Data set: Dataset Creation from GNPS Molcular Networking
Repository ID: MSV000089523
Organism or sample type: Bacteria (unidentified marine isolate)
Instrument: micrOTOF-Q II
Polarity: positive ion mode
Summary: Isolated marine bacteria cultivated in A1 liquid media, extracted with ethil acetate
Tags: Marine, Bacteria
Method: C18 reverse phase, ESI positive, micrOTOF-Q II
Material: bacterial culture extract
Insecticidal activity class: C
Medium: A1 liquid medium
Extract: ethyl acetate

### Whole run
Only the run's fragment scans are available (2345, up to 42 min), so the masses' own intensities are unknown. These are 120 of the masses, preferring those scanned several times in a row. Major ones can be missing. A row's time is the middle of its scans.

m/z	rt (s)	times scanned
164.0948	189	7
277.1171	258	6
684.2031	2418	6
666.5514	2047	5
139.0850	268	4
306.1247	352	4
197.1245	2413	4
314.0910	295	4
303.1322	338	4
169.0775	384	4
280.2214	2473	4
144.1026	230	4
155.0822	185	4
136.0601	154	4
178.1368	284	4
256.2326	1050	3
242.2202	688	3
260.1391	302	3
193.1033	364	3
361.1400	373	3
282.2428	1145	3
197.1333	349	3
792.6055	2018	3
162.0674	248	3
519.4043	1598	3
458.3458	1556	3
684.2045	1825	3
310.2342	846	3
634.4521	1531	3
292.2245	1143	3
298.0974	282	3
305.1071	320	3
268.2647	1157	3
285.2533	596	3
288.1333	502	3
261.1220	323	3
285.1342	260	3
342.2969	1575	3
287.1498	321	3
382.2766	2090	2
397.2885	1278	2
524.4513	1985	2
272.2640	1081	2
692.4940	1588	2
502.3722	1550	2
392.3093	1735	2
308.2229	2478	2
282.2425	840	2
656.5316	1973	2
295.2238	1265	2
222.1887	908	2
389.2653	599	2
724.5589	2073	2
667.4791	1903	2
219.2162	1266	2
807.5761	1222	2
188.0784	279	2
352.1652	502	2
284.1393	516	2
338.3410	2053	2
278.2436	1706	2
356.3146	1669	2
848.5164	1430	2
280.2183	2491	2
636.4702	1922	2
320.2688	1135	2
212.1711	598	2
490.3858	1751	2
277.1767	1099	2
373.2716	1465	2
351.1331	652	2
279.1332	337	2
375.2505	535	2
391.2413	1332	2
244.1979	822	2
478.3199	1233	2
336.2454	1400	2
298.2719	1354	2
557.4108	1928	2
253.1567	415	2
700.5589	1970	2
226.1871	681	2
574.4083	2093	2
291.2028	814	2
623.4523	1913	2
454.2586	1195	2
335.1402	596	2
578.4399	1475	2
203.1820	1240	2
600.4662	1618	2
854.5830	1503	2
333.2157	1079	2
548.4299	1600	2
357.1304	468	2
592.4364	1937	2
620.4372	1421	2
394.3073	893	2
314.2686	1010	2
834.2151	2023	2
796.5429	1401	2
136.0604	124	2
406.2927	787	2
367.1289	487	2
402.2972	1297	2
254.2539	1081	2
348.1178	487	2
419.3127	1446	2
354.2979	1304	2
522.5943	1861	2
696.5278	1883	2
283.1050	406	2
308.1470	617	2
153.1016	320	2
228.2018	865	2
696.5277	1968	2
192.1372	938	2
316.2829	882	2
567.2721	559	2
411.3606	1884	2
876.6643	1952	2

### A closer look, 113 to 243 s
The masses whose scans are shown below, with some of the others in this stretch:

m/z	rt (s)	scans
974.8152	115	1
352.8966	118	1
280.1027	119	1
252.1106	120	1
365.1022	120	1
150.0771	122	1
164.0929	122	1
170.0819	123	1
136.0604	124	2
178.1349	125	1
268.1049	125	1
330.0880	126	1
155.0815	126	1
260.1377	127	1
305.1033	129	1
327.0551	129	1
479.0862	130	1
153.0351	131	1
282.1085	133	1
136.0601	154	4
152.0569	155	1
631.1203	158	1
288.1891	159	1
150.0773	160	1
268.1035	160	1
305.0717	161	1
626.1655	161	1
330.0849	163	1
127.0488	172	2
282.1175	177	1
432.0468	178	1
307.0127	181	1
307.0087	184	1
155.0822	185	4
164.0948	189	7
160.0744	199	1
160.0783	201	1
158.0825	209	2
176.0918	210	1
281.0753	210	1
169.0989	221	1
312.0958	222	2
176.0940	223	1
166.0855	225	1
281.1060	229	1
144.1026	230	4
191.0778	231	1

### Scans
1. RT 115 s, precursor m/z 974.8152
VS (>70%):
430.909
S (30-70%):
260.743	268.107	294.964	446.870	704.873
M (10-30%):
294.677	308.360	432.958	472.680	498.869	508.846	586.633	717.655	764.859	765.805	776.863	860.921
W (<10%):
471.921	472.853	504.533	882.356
Ion formula probably C63H108NO6+. Some main peaks are unassigned, so the spectrum may be mixed.

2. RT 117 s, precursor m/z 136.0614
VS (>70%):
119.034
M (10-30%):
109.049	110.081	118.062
Ion formula C5H6N5+; adduct and structure open. Confidence 1.00.
Peak assignments: 109.049 C4H5N4+ loss of HCN | 119.034 C5H3N4+ loss of NH3

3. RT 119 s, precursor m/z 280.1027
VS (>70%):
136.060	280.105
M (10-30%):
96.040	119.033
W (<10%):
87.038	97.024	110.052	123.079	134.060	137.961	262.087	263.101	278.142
Tentatively decoyinine, C=C1OC(CO)(n2cnc3c(N)ncnc32)C(O)C1O or a related isomer (C11H13N5O4, [M+H]+). Confidence 0.65.
Chance of each structure for C11H13N5O4 [M+H]+: decoyinine, C=C1OC(CO)(n2cnc3c(N)ncnc32)C(O)C1O 0.43 | not listed 0.57
Peak assignments: 119.033 C4H7O4+ | 123.079 C8H11O+ | 134.060 C8H8NO+ | 280.105 C11H14N5O4+ (precursor)

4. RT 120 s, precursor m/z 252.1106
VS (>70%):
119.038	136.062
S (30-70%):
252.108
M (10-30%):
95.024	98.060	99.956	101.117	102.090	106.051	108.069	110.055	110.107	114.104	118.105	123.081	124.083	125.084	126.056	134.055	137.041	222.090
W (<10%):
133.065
Ion formula probably C10H14N5O3+. Confidence 0.69.
Peak assignments: 95.024 C4H3N2O+ | 98.060 C5H8NO+ | 106.051 C3H8NO3+ | 126.056 C6H8NO2+ | 134.055 C3H8N3O3+ | 136.062 C5H6N5+ | 252.108 C10H14N5O3+ (precursor)

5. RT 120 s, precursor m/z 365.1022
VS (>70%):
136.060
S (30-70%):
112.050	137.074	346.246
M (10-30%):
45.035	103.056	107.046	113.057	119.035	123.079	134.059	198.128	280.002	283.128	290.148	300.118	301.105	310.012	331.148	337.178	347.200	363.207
Formula candidates: C13H21N2O8S+, score 0.09. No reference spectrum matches.

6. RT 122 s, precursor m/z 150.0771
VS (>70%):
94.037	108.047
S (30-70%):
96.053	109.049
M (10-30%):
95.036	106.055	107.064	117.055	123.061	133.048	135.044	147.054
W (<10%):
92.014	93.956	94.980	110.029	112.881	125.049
Ion formula C6H8N5+; adduct and structure open. Some main peaks are unassigned, so the spectrum may be mixed.

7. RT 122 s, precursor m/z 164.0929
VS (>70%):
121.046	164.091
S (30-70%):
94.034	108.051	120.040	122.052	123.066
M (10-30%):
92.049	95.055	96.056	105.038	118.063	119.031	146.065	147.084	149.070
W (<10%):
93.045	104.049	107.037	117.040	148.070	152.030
Ion formula C7H10N5+; adduct and structure open. Some main peaks are unassigned, so the spectrum may be mixed.

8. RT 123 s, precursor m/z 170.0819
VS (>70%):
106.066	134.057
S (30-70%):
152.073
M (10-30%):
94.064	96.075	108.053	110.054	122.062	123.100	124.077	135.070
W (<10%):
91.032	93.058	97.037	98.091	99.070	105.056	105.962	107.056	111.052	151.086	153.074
C8H12NO3+; most likely C8H11NO3 as [M+H]+. No structure assigned.

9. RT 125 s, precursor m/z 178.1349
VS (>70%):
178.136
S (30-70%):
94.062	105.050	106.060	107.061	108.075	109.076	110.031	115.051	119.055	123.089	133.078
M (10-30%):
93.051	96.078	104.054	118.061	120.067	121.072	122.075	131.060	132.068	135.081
Neutral losses: C2H7N to 133.078. No formula scored well. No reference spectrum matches.

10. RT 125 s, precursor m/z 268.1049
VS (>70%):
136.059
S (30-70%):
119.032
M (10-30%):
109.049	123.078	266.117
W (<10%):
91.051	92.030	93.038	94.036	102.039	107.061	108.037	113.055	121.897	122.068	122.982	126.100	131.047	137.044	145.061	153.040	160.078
C10H14N5O4+; most likely C10H13N5O4 as [M+H]+. No structure assigned. Confidence 0.98. Class: Purine nucleosides.
Chance of each structure for C10H13N5O4 [M+H]+: Adenosine, Nc1ncnc2c1ncn2C1OC(CO)C(O)C1O 0.25 | 2-(6-aminopurin-9-yl)-5-(hydroxymethyl)oxolane-2,4-diol, Nc1ncnc2c1ncn2C1(O)CC(O)C(CO)O1 0.08 | 2-(6-aminopurin-9-yl)-5-(hydroxymethyl)oxolane-2,3-diol, Nc1ncnc2c1ncn2C1(O)OC(CO)CC1O 0.05 | 2-(6-aminopurin-9-yl)-5-methoxyoxolane-3,4-diol, COC1OC(n2cnc3c(N)ncnc32)C(O)C1O 0.04 | 2-(6-aminopurin-9-yl)oxane-3,4,5-triol, Nc1ncnc2c1ncn2C1OCC(O)C(O)C1O 0.03 | not listed 0.55
Peak assignments: 107.061 C6H7N2+ | 119.032 C4H7O4+ | 136.059 C4H10NO4+ | 137.044 C5H5N4O+

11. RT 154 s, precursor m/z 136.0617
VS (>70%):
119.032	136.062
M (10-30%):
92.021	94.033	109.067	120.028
Formula candidates: C4H10NO4+, score 0.43. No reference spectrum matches.

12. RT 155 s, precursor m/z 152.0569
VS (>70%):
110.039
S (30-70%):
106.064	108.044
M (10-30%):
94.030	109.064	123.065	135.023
Ion formula probably C5H6N5O+. Some main peaks are unassigned, so the spectrum may be mixed.

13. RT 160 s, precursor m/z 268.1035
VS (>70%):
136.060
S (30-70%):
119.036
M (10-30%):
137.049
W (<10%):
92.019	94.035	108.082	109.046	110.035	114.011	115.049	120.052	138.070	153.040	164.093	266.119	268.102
[M+H]+ of Adenosine (C10H13N5O4); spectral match. Nc1ncnc2c1ncn2C1OC(CO)C(O)C1O. Class: Nucleosides, nucleotides, and analogues > Purine nucleosides.

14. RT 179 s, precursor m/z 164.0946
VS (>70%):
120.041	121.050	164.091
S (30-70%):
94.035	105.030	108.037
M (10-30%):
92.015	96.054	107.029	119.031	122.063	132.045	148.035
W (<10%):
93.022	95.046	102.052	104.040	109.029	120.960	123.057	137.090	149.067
Likely 6-dimethylaminopurine, CN(C)c1ncnc2nc[nH]c12 (C7H9N5, [M+H]+).

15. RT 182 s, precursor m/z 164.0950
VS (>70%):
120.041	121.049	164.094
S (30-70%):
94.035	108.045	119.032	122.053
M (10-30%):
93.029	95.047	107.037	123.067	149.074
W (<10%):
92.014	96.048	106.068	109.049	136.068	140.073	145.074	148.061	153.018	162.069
Likely 6-dimethylaminopurine, CN(C)c1ncnc2nc[nH]c12 (C7H9N5, [M+H]+). A better scan would help confirm this. Confidence 0.77.
Chance of each structure for C7H9N5 [M+H]+: 6-dimethylaminopurine, CN(C)c1ncnc2nc[nH]c12 0.77 | not listed 0.23
Peak assignments: 121.049 C5H5N4+ loss of C2H5N | 123.067 C5H7N4+ loss of C2H3N | 148.061 C6H6N5+ loss of CH4

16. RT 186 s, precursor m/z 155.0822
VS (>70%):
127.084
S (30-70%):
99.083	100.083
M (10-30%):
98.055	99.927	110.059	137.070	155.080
Neutral losses: H2O to 137.070, CH3NO to 110.059. No formula scored well. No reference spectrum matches.

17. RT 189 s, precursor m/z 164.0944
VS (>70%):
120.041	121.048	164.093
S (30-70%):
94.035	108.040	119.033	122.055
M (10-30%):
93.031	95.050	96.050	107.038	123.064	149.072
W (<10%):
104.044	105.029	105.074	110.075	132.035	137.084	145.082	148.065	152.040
Ion formula C7H10N5+; adduct and structure open. A better scan would help confirm this. Some main peaks are unassigned, so the spectrum may be mixed.

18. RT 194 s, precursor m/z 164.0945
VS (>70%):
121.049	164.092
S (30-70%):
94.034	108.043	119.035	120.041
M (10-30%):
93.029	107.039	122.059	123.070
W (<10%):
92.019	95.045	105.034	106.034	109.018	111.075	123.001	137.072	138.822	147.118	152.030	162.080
Ion formula probably C7H10N5+. The call may need more than this one scan. Confidence 0.56.
Chance of each structure for C7H9N5 [M+H]+: 6-dimethylaminopurine, CN(C)c1ncnc2nc[nH]c12 0.28 | not listed 0.72
Peak assignments: 119.035 C5H3N4+ loss of C2H7N | 121.049 C5H5N4+ loss of C2H5N | 164.092 C7H10N5+ (precursor)

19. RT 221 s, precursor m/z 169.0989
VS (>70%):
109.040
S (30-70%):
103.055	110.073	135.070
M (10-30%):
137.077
Formula candidates: C8H13N2O2+, score 0.11. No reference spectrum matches.

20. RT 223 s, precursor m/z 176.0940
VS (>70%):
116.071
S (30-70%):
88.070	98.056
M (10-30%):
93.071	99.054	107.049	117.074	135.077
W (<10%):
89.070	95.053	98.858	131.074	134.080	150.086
Neutral losses: C2H4O2 to 116.071. Low-mass fragments fit 116.071 C5H10NO2+. No formula scored well. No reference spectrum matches.

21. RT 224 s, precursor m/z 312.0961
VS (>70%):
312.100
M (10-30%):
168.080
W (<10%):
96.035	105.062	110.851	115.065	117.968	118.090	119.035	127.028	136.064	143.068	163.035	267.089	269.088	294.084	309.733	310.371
Neutral losses: H2O to 294.084, HNCO to 269.088, C6H8O6 to 136.064. No formula scored well. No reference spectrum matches.

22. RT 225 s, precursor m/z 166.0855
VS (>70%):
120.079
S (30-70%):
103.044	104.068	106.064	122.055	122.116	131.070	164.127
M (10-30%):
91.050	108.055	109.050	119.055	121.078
C9H12NO2+; most likely C9H11NO2 as [M+H]+. No structure assigned. Some main peaks are unassigned, so the spectrum may be mixed.

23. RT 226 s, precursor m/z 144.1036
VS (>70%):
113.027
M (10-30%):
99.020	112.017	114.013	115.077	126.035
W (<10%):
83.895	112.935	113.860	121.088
Ion formula C7H14NO2+; adduct and structure open. Some main peaks are unassigned, so the spectrum may be mixed.

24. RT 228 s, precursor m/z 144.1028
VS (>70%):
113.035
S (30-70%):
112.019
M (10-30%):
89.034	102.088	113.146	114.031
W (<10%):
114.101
Ion formula C7H14NO2+; adduct and structure open. A better scan would help confirm this. Some main peaks are unassigned, so the spectrum may be mixed.

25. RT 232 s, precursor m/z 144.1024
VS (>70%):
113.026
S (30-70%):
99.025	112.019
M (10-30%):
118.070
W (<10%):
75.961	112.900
Ion formula C7H14NO2+; adduct and structure open. Some main peaks are unassigned, so the spectrum may be mixed.

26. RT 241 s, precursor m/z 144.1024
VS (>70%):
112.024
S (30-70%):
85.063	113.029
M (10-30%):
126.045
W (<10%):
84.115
Ion formula probably C7H14NO2+. Some main peaks are unassigned, so the spectrum may be mixed.

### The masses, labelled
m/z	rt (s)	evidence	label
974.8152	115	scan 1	tentatively C63H108NO6+ (the spectrum may be mixed)
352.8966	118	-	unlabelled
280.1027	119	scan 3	tentatively decoyinine or an isomer, C11H13N5O4 [M+H]+
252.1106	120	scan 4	tentatively C10H14N5O3+
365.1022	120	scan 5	unlabelled
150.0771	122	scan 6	probably C6H8N5+ (the spectrum may be mixed)
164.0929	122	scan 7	probably C7H10N5+ (the spectrum may be mixed)
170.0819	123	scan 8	probably C8H11NO3 [M+H]+
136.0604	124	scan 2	C5H6N5+
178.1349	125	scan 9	unlabelled
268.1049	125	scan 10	probably C10H13N5O4 [M+H]+
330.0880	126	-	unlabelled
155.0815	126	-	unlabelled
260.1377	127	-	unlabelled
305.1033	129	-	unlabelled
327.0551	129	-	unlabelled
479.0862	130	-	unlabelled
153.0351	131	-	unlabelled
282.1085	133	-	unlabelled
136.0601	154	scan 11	unlabelled
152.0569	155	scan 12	tentatively C5H6N5O+ (the spectrum may be mixed)
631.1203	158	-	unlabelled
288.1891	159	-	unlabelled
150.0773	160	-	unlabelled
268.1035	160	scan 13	putatively Adenosine, C10H13N5O4 [M+H]+
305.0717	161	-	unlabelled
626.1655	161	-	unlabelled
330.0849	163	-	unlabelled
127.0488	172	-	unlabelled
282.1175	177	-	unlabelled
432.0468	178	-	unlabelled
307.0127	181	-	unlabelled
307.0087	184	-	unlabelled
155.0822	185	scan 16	unlabelled
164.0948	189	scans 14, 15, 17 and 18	likely 6-dimethylaminopurine, C7H9N5 [M+H]+
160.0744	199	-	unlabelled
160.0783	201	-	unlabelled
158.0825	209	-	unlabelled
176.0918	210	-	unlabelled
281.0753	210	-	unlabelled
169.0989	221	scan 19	unlabelled
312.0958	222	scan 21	unlabelled
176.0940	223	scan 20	unlabelled
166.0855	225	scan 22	probably C9H11NO2 [M+H]+ (the spectrum may be mixed)
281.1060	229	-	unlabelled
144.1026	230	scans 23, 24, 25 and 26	probably C7H14NO2+ (the spectrum may be mixed)
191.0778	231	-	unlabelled